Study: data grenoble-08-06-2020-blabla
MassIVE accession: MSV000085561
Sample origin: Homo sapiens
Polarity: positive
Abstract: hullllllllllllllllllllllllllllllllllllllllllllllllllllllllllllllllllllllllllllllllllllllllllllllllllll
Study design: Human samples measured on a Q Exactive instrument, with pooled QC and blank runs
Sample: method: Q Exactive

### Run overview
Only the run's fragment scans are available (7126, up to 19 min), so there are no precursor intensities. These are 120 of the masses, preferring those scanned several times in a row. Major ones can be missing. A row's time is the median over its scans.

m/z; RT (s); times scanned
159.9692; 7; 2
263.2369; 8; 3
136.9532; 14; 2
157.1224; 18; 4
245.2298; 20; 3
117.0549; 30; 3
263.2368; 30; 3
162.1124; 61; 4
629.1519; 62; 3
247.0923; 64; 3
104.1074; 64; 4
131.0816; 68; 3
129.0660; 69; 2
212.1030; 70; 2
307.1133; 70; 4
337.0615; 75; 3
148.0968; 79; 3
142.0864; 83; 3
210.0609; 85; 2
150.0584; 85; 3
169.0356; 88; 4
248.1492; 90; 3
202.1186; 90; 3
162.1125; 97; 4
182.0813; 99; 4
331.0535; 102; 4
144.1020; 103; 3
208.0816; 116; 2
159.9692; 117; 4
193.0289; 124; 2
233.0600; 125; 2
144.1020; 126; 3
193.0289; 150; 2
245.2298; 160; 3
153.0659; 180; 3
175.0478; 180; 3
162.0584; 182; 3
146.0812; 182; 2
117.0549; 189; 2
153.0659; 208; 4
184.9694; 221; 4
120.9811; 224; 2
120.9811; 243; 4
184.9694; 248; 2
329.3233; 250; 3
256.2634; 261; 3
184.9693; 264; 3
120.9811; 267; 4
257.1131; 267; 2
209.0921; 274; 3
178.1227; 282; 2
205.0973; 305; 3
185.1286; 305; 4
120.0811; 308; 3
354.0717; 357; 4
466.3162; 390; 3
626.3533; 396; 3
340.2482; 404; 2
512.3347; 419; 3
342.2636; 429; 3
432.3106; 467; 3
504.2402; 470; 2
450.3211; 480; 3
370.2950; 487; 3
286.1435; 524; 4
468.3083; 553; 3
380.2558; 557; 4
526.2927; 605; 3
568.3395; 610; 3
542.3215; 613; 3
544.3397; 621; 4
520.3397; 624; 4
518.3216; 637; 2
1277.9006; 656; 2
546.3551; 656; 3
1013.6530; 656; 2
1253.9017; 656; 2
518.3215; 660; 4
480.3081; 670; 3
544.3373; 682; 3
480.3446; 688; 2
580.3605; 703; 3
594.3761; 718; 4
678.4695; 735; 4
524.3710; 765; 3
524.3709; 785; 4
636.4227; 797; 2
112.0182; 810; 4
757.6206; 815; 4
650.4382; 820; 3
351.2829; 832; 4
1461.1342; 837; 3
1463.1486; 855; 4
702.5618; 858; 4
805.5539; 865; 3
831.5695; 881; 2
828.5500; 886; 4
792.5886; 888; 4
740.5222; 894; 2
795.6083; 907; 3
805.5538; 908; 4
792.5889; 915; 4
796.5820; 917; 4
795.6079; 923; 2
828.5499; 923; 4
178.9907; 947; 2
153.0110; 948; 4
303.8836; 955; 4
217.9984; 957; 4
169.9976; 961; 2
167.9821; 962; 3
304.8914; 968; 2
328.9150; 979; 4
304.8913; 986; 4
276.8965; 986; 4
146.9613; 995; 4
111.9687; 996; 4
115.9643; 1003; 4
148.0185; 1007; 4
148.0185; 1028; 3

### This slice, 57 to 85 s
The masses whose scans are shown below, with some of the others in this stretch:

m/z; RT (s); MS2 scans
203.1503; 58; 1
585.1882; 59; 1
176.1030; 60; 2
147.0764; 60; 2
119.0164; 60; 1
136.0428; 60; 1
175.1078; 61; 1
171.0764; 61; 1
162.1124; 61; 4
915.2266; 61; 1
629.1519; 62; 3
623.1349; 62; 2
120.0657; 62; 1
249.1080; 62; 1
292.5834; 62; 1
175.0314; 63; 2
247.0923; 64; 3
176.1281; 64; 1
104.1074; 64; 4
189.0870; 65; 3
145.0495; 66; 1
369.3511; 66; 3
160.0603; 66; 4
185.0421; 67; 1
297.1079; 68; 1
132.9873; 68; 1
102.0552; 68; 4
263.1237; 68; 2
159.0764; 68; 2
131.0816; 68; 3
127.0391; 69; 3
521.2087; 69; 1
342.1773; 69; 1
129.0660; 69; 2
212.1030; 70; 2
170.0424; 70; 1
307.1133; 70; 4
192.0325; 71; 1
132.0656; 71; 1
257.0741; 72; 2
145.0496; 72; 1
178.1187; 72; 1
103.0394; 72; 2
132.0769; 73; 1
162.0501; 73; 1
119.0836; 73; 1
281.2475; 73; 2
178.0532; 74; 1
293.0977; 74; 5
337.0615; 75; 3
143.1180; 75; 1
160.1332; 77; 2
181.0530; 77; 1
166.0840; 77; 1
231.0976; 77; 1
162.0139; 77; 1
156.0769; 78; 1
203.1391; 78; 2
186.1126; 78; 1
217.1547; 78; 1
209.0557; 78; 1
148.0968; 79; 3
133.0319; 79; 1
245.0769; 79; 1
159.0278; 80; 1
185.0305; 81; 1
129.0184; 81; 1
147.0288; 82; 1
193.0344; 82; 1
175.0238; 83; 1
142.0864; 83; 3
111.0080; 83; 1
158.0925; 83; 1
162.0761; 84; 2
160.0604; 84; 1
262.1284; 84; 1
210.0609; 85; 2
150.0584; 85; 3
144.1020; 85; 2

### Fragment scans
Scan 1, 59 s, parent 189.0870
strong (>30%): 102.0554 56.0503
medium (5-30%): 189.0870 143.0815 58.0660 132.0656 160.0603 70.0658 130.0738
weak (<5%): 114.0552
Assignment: The ion is C7H13N2O4+. Class: Carboxylic acids and derivatives. Possibly formed in the source.
Peaks: 56.0503 C3H6N+; 58.0660 C3H8N+; 70.0658 C4H8N+; 102.0554 C4H8NO2+; 114.0552 C5H8NO2+; 132.0656 C5H10NO3+; 143.0815 C6H11N2O2+; 160.0603 C6H10NO4+; 189.0870 C7H13N2O4+ (precursor)

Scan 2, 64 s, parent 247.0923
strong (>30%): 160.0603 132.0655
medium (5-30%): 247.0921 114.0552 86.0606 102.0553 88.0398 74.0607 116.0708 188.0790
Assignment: The ion is C9H15N2O6+. Class: Carboxylic acids and derivatives.
Peaks: 74.0607 C3H8NO+; 86.0606 C4H8NO+; 88.0398 C3H6NO2+; 102.0553 C4H8NO2+; 114.0552 C5H8NO2+; 116.0708 C5H10NO2+; 132.0655 C5H10NO3+; 160.0603 C6H10NO4+; 247.0921 C9H15N2O6+ (precursor)
Structure candidates, most likely first: O=C(O)CN(CO)CCN(CC(=O)O)CC(=O)O as [M+H-H2O]+: 0.17; C=[N+](CCN(CC(=O)O)CC(=O)O)CC(=O)O as [M]+: 0.06; other: 0.77

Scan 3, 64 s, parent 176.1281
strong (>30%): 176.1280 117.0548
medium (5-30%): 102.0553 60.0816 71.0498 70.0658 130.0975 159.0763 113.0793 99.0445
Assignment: The ion is C8H18NO3+.
Peaks: 60.0816 C3H10N+; 70.0658 C4H8N+; 71.0498 C4H7O+; 99.0445 C5H7O2+; 102.0553 C4H8NO2+; 117.0548 C5H9O3+; 176.1280 C8H18NO3+ (precursor)

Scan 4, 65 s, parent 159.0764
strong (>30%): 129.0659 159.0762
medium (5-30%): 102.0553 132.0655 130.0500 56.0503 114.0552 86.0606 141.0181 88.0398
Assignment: The ion is C6H11N2O3+. Class: Carboxylic acids and derivatives.
Peaks: 56.0503 C3H6N+; 86.0606 C4H8NO+; 88.0398 C3H6NO2+; 102.0553 C4H8NO2+; 114.0552 C5H8NO2+; 129.0659 C5H9N2O2+; 130.0500 C5H8NO3+; 132.0655 C5H10NO3+; 159.0762 C6H11N2O3+ (precursor)

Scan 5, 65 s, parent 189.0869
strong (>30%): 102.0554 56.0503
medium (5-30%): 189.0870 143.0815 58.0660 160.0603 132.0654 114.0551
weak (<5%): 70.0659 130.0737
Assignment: The ion is C7H13N2O4+. Class: Carboxylic acids and derivatives. Possibly formed in the source.
Peaks: 56.0503 C3H6N+; 58.0660 C3H8N+; 70.0659 C4H8N+; 102.0554 C4H8NO2+; 114.0551 C5H8NO2+; 132.0654 C5H10NO3+; 143.0815 C6H11N2O2+; 160.0603 C6H10NO4+; 189.0870 C7H13N2O4+ (precursor)

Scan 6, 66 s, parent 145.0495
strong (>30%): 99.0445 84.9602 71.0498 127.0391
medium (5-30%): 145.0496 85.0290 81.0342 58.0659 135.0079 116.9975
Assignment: The ion is C6H9O4+.
Peaks: 71.0498 C4H7O+; 81.0342 C5H5O+; 85.0290 C4H5O2+; 99.0445 C5H7O2+; 127.0391 C6H7O3+; 145.0496 C6H9O4+ (precursor)

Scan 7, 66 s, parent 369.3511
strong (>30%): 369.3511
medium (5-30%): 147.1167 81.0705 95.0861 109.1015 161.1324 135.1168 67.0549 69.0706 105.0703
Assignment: The ion is C27H45+. Class: Steroids and steroid derivatives.
Peaks: 67.0549 C5H7+; 69.0706 C5H9+; 81.0705 C6H9+; 95.0861 C7H11+; 105.0703 C8H9+; 109.1015 C8H13+; 135.1168 C10H15+; 147.1167 C11H15+; 161.1324 C12H17+; 369.3511 C27H45+ (precursor)
Structure candidates, most likely first: Cholestan-3-One, CC(C)CCCC(C)C1CCC2C3CCC4CC(=O)CCC4(C)C3CCC12C as [M+H-H2O]+: 0.18; 5-beta-cholestan-3-beta,6-beta-diol, CC(C)CCCC(C)C1CCC2C3CC(O)C4CC(O)CCC4(C)C3CCC12C as [M+H-2H2O]+: 0.07; 5beta-cholestane-3alpha,7alpha-diol, CC(C)CCCC(C)C1CCC2C3C(O)CC4CC(O)CCC4(C)C3CCC12C as [M+H-2H2O]+: 0.06; 5alpha-Hydroxycholesterol, CC(C)CCCC(C)C1CCC2C3CCC4(O)CC(O)CCC4(C)C3CCC12C as [M+H-2H2O]+: 0.06; CC(C)CCCC(C)C1CCC2C3CCC4CC(O)CC(O)C4(C)C3CCC12C as [M+H-2H2O]+: 0.05; other: 0.58

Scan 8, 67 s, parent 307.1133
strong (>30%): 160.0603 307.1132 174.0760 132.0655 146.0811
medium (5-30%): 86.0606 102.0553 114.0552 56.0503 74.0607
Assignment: Likely formula C11H18N2O8 ([M+H]+, ion C11H19N2O8+). Class: Carboxylic acids and derivatives.
Peaks: 56.0503 C3H6N+; 74.0607 C3H8NO+; 86.0606 C4H8NO+; 102.0553 C4H8NO2+; 114.0552 C5H8NO2+; 132.0655 C5H10NO3+; 146.0811 C6H12NO3+; 160.0603 C6H10NO4+; 174.0760 C7H12NO4+; 307.1132 C11H19N2O8+ (precursor)
Structure candidates for C11H18N2O8 [M+H]+, most likely first: CC(C(=O)O)N(CCN(CC(=O)O)CC(=O)O)CC(=O)O: 0.14; COC(=O)CN(CCN(CC(=O)O)CC(=O)O)CC(=O)O (in silico): 0.04; CC(CN(CC(=O)O)CC(=O)O)N(CC(=O)O)CC(=O)O: 0.03; other: 0.79

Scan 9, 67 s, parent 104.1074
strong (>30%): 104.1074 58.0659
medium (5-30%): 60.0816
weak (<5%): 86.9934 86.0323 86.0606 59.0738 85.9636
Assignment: The ion is C5H14NO+. Class: Organonitrogen compounds.
Peaks: 58.0659 C3H8N+; 60.0816 C3H10N+; 104.1074 C5H14NO+ (precursor)

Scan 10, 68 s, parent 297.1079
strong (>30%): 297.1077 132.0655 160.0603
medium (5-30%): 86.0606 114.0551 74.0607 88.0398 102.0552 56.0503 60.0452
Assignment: Tentative composition C13H17N2O6+. This spectrum alone may not be enough to confirm it.
Peaks: 56.0503 C3H6N+; 60.0452 C2H6NO+; 74.0607 C3H8NO+; 86.0606 C4H8NO+; 88.0398 C3H6NO2+; 102.0552 C4H8NO2+; 114.0551 C5H8NO2+; 132.0655 C5H10NO3+; 160.0603 C6H10NO4+; 297.1077 C13H17N2O6+ (precursor)

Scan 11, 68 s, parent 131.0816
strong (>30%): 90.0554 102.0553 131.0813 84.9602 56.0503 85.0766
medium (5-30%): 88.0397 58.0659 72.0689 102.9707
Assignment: The ion is C5H11N2O2+.
Peaks: 56.0503 C3H6N+; 58.0659 C3H8N+; 85.0766 C4H9N2+; 88.0397 C3H6NO2+; 90.0554 C3H8NO2+; 102.0553 C4H8NO2+; 131.0813 C5H11N2O2+ (precursor)

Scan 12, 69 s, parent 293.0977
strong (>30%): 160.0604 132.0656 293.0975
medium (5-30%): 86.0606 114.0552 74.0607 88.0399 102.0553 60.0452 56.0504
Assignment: EDTA, C10H16N2O8, [M+H]+, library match (level 2). SMILES O=C(O)CN(CCN(CC(=O)O)CC(=O)O)CC(=O)O Regioisomers cannot be ruled out by MS2. Compound class: Organic acids and derivatives > Carboxylic acids and derivatives.
Peaks: 56.0504 C3H6N+; 60.0452 C2H6NO+; 74.0607 C3H8NO+; 86.0606 C4H8NO+; 88.0399 C3H6NO2+; 102.0553 C4H8NO2+; 114.0552 C5H8NO2+; 132.0656 C5H10NO3+; 160.0604 C6H10NO4+; 293.0975 C10H17N2O8+ (precursor)

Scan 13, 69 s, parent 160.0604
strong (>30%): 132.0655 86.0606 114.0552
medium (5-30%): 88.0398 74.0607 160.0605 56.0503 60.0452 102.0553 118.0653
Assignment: The ion is C6H10NO4+. Class: Carboxylic acids and derivatives. Possibly formed in the source.
Peaks: 56.0503 C3H6N+; 60.0452 C2H6NO+; 74.0607 C3H8NO+; 86.0606 C4H8NO+; 88.0398 C3H6NO2+; 102.0553 C4H8NO2+; 114.0552 C5H8NO2+; 132.0655 C5H10NO3+; 160.0605 C6H10NO4+ (precursor)

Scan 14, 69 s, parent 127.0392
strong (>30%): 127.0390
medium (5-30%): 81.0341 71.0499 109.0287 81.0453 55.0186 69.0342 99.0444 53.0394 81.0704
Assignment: The ion is C6H7O3+.
Peaks: 53.0394 C4H5+; 55.0186 C3H3O+; 69.0342 C4H5O+; 71.0499 C4H7O+; 81.0341 C5H5O+; 99.0444 C5H7O2+; 109.0287 C6H5O2+; 127.0390 C6H7O3+ (precursor)

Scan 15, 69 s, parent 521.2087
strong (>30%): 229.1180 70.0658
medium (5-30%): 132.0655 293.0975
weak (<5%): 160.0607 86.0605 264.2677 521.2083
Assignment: By mass alone: 132.0655 C5H10NO3+, 70.0658 C4H8N+. Often a marker: 70.0658 (proline immonium); isomers are possible.

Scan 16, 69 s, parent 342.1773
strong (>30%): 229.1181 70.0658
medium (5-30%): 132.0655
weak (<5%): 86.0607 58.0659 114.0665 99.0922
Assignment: Tentative composition C14H24N5O5+.
Peaks: 70.0658 C4H8N+; 132.0655 C5H10NO3+; 229.1181 C10H17N2O4+

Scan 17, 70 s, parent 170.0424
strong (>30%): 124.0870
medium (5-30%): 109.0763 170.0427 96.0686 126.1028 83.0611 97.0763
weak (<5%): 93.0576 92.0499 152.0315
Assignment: Tentative composition C5H9NNaO4+. Much of the strong signal is not assigned to this ion.

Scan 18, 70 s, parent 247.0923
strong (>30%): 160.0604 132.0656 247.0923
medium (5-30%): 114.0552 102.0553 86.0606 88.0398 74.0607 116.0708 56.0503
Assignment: The ion is C9H15N2O6+. Class: Carboxylic acids and derivatives.
Peaks: 56.0503 C3H6N+; 74.0607 C3H8NO+; 86.0606 C4H8NO+; 88.0398 C3H6NO2+; 102.0553 C4H8NO2+; 114.0552 C5H8NO2+; 116.0708 C5H10NO2+; 132.0656 C5H10NO3+; 160.0604 C6H10NO4+; 247.0923 C9H15N2O6+ (precursor)
Structure candidates, most likely first: O=C(O)CN(CO)CCN(CC(=O)O)CC(=O)O as [M+H-H2O]+: 0.17; C=[N+](CCN(CC(=O)O)CC(=O)O)CC(=O)O as [M]+: 0.06; other: 0.77

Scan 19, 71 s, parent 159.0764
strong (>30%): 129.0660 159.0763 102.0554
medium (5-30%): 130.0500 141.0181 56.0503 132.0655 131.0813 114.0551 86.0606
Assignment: The ion is C6H11N2O3+. Class: Carboxylic acids and derivatives.
Peaks: 56.0503 C3H6N+; 86.0606 C4H8NO+; 102.0554 C4H8NO2+; 114.0551 C5H8NO2+; 129.0660 C5H9N2O2+; 130.0500 C5H8NO3+; 131.0813 C5H11N2O2+; 132.0655 C5H10NO3+; 159.0763 C6H11N2O3+ (precursor)
Structure candidates for C6H10N2O3 [M+H]+, most likely first: 2-[cyanomethyl(2-hydroxyethyl)amino]acetic acid, N#CCN(CCO)CC(=O)O: 0.19; other: 0.81

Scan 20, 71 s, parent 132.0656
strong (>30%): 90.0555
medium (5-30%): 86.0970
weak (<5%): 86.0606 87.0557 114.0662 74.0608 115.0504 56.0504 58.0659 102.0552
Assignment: Likely formula C5H9NO3 ([M+H]+, ion C5H10NO3+). Class: Carboxylic acids and derivatives.
Peaks: 86.0606 C4H8NO+; 90.0555 C3H8NO2+
Structure candidates for C5H9NO3 [M+H]+, most likely first: N-acetylalanine, CC(=O)NC(C)C(=O)O: 0.25; other: 0.75

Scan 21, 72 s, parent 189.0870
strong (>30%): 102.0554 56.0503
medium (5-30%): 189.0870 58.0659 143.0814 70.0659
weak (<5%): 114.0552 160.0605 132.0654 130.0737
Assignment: The ion is C7H13N2O4+. Class: Carboxylic acids and derivatives. Possibly formed in the source.
Peaks: 56.0503 C3H6N+; 58.0659 C3H8N+; 70.0659 C4H8N+; 102.0554 C4H8NO2+; 114.0552 C5H8NO2+; 143.0814 C6H11N2O2+; 160.0605 C6H10NO4+; 189.0870 C7H13N2O4+ (precursor)

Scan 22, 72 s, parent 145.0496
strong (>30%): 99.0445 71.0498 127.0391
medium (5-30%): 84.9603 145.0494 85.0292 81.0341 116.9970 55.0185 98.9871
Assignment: The ion is C6H9O4+.
Peaks: 55.0185 C3H3O+; 71.0498 C4H7O+; 81.0341 C5H5O+; 85.0292 C4H5O2+; 99.0445 C5H7O2+; 127.0391 C6H7O3+; 145.0494 C6H9O4+ (precursor)

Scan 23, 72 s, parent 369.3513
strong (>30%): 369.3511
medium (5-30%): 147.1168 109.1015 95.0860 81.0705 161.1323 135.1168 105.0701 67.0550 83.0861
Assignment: The ion is C27H45+. Class: Steroids and steroid derivatives.
Peaks: 67.0550 C5H7+; 81.0705 C6H9+; 83.0861 C6H11+; 95.0860 C7H11+; 105.0701 C8H9+; 109.1015 C8H13+; 135.1168 C10H15+; 147.1168 C11H15+; 161.1323 C12H17+; 369.3511 C27H45+ (precursor)

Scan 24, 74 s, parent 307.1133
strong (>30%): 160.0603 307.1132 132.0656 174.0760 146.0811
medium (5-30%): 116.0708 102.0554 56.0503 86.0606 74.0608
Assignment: Likely formula C11H18N2O8 ([M+H]+, ion C11H19N2O8+). Class: Carboxylic acids and derivatives.
Peaks: 56.0503 C3H6N+; 74.0608 C3H8NO+; 86.0606 C4H8NO+; 102.0554 C4H8NO2+; 116.0708 C5H10NO2+; 132.0656 C5H10NO3+; 146.0811 C6H12NO3+; 160.0603 C6H10NO4+; 174.0760 C7H12NO4+; 307.1132 C11H19N2O8+ (precursor)

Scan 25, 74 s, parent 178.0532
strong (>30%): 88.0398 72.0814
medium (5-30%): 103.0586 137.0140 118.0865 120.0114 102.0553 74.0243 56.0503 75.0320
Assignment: Level 3: C6H11NO3S | [M+H]+ | 2-amino-3-prop-2-enylsulfinylpropanoic acid or isomer | C=CCS(=O)CC(N)C(=O)O. (Organic acids and derivatives > Carboxylic acids and derivatives).
Peaks: 74.0243 C2H4NO2+; 88.0398 C3H6NO2+; 120.0114 C3H6NO2S+

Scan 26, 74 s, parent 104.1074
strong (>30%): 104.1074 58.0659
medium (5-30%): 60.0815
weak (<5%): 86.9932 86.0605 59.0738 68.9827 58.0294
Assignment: The ion is C5H14NO+. Class: Organonitrogen compounds.
Peaks: 58.0659 C3H8N+; 60.0815 C3H10N+; 104.1074 C5H14NO+ (precursor)

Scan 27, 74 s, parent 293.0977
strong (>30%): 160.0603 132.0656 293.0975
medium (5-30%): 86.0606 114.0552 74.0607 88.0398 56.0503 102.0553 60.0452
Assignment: Level 2: EDTA | C10H16N2O8 | [M+H]+ | O=C(O)CN(CCN(CC(=O)O)CC(=O)O)CC(=O)O. Class: Organic acids and derivatives / Carboxylic acids and derivatives.
Peaks: 56.0503 C3H6N+; 60.0452 C2H6NO+; 74.0607 C3H8NO+; 86.0606 C4H8NO+; 88.0398 C3H6NO2+; 102.0553 C4H8NO2+; 114.0552 C5H8NO2+; 132.0656 C5H10NO3+; 160.0603 C6H10NO4+; 293.0975 C10H17N2O8+ (precursor)

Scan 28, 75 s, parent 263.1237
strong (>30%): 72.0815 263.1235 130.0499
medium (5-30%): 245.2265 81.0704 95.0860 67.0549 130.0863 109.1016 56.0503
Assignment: Likely formula C10H18N2O6 ([M+H]+, ion C10H19N2O6+). Class: Carboxylic acids and derivatives.
Peaks: 56.0503 C3H6N+; 67.0549 C5H7+; 72.0815 C4H10N+; 81.0704 C6H9+; 95.0860 C7H11+; 109.1016 C8H13+; 130.0499 C5H8NO3+; 130.0863 C6H12NO2+; 263.1235 C10H19N2O6+ (precursor)
Structure candidates for C10H18N2O6 [M+H]+, most likely first: CN(C)CCN(CC(=O)O)C(CC(=O)O)C(=O)O (in silico): 0.17; other: 0.83

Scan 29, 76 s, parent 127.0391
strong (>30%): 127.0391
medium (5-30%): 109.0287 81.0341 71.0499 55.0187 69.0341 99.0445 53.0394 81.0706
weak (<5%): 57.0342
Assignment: The ion is C6H7O3+.
Peaks: 53.0394 C4H5+; 55.0187 C3H3O+; 57.0342 C3H5O+; 69.0341 C4H5O+; 71.0499 C4H7O+; 81.0341 C5H5O+; 99.0445 C5H7O2+; 109.0287 C6H5O2+; 127.0391 C6H7O3+ (precursor)

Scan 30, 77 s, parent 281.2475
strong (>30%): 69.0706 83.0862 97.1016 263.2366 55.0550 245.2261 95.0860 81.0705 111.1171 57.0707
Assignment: The ion is C18H33O2+. Class: Fatty Acyls.
Peaks: 55.0550 C4H7+; 57.0707 C4H9+; 69.0706 C5H9+; 81.0705 C6H9+; 83.0862 C6H11+; 95.0860 C7H11+; 97.1016 C7H13+; 111.1171 C8H15+

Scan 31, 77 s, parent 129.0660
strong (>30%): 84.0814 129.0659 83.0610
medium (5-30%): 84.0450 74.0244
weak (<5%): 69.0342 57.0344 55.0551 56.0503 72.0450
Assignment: The ion is C5H9N2O2+.

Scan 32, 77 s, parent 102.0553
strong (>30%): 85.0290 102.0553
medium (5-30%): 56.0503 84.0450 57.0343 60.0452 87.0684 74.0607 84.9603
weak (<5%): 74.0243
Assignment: The ion is C4H8NO2+. Possibly formed in the source.
Peaks: 56.0503 C3H6N+; 57.0343 C3H5O+; 60.0452 C2H6NO+; 74.0607 C3H8NO+; 84.0450 C4H6NO+; 85.0290 C4H5O2+; 102.0553 C4H8NO2+ (precursor)

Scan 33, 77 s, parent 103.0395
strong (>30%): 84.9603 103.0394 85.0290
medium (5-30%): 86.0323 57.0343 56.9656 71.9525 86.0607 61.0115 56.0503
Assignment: Losses from the precursor: H2O to 85.0290, CH2O2 to 57.0343. By mass alone: 85.0290 C4H5O2+.

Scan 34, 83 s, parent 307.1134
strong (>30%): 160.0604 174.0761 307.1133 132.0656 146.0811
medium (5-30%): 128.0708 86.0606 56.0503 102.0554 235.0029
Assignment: Likely formula C11H18N2O8 ([M+H]+, ion C11H19N2O8+). Class: Carboxylic acids and derivatives.
Peaks: 56.0503 C3H6N+; 86.0606 C4H8NO+; 102.0554 C4H8NO2+; 128.0708 C6H10NO2+; 132.0656 C5H10NO3+; 146.0811 C6H12NO3+; 160.0604 C6H10NO4+; 174.0761 C7H12NO4+; 307.1133 C11H19N2O8+ (precursor)
Structure candidates for C11H18N2O8 [M+H]+, most likely first: CC(C(=O)O)N(CCN(CC(=O)O)CC(=O)O)CC(=O)O: 0.14; COC(=O)CN(CCN(CC(=O)O)CC(=O)O)CC(=O)O (in silico): 0.04; CC(CN(CC(=O)O)CC(=O)O)N(CC(=O)O)CC(=O)O: 0.03; other: 0.79

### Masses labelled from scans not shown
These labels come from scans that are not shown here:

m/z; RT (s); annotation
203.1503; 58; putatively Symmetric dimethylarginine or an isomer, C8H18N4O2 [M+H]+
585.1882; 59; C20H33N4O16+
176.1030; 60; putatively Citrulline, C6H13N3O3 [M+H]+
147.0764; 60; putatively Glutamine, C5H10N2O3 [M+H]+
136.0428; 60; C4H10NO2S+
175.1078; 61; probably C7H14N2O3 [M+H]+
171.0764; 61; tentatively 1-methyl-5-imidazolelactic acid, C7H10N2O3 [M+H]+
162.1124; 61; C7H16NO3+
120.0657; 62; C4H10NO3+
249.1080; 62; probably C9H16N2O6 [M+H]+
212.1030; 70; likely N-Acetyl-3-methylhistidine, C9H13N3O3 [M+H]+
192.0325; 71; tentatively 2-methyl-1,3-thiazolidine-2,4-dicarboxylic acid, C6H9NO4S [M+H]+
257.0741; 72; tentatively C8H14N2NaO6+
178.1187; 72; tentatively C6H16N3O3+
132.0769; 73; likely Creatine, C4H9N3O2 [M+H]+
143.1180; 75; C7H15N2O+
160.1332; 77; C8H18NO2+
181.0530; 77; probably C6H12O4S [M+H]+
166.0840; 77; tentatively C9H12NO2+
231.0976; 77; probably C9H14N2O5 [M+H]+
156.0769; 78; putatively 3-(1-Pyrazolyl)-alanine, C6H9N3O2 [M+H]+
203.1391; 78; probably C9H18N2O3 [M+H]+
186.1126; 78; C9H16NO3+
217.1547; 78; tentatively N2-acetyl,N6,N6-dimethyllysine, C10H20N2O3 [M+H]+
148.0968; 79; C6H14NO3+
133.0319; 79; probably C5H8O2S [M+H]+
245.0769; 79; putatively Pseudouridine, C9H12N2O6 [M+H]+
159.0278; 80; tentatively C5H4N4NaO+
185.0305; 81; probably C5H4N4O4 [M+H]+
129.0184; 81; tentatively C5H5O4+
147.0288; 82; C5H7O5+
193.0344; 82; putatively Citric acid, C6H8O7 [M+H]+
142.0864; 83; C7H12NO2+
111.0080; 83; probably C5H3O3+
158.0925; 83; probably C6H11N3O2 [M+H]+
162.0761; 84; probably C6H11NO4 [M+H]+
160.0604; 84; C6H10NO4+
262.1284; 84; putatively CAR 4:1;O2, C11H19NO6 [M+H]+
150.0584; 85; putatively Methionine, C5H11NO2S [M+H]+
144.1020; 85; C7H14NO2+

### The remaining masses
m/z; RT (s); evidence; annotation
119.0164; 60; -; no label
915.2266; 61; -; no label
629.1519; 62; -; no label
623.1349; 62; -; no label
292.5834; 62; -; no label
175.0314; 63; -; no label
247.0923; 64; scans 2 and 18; C9H15N2O6+
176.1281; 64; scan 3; C8H18NO3+
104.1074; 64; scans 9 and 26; C5H14NO+
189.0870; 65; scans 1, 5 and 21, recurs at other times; C7H13N2O4+ (perhaps background, or a peak's tail)
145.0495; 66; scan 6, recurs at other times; C6H9O4+ (perhaps background, or a peak's tail)
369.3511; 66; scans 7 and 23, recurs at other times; C27H45+ (perhaps background, or a peak's tail)
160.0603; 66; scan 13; C6H10NO4+
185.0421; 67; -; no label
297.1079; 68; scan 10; tentatively C13H17N2O6+
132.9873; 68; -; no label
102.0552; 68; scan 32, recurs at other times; C4H8NO2+ (perhaps background, or a peak's tail)
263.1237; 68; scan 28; probably C10H18N2O6 [M+H]+
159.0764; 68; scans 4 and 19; C6H11N2O3+
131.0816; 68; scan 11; C5H11N2O2+
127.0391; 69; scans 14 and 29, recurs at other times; C6H7O3+ (perhaps background, or a peak's tail)
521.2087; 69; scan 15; no label
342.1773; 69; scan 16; tentatively C14H24N5O5+
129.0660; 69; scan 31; probably C5H9N2O2+
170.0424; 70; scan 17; tentatively C5H9NNaO4+ (the spectrum may be mixed)
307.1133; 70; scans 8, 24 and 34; probably C11H18N2O8 [M+H]+
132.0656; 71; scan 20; probably C5H9NO3 [M+H]+
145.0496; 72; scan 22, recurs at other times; C6H9O4+ (perhaps background, or a peak's tail)
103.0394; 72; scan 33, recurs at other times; no label (perhaps background, or a peak's tail)
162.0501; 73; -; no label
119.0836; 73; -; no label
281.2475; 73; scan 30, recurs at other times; C18H33O2+ (perhaps background, or a peak's tail)
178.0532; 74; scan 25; tentatively 2-amino-3-prop-2-enylsulfinylpropanoic acid or an isomer, C6H11NO3S [M+H]+
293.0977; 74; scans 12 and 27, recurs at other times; putatively EDTA, C10H16N2O8 [M+H]+, usually a lab contaminant (perhaps background, or a peak's tail)
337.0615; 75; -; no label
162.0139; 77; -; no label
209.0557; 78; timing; probably [M+H-2H2O]+ of the molecule that gives 245.0769 (putatively Pseudouridine)
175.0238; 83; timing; probably [M+H-H2O]+ of the molecule that gives 193.0344 (putatively Citric acid)
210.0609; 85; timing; probably [M+NH4]+ of the molecule that gives 193.0344 (putatively Citric acid)

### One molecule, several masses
- At 79 s, 2 masses probably come from one molecule, putatively Pseudouridine (C9H12N2O6): 245.0769 [M+H]+ and 209.0557 [M+H-2H2O]+.
- At 82 s, 3 masses probably come from one molecule, putatively Citric acid (C6H8O7): 193.0344 [M+H]+, 210.0609 [M+NH4]+ and 175.0238 [M+H-H2O]+.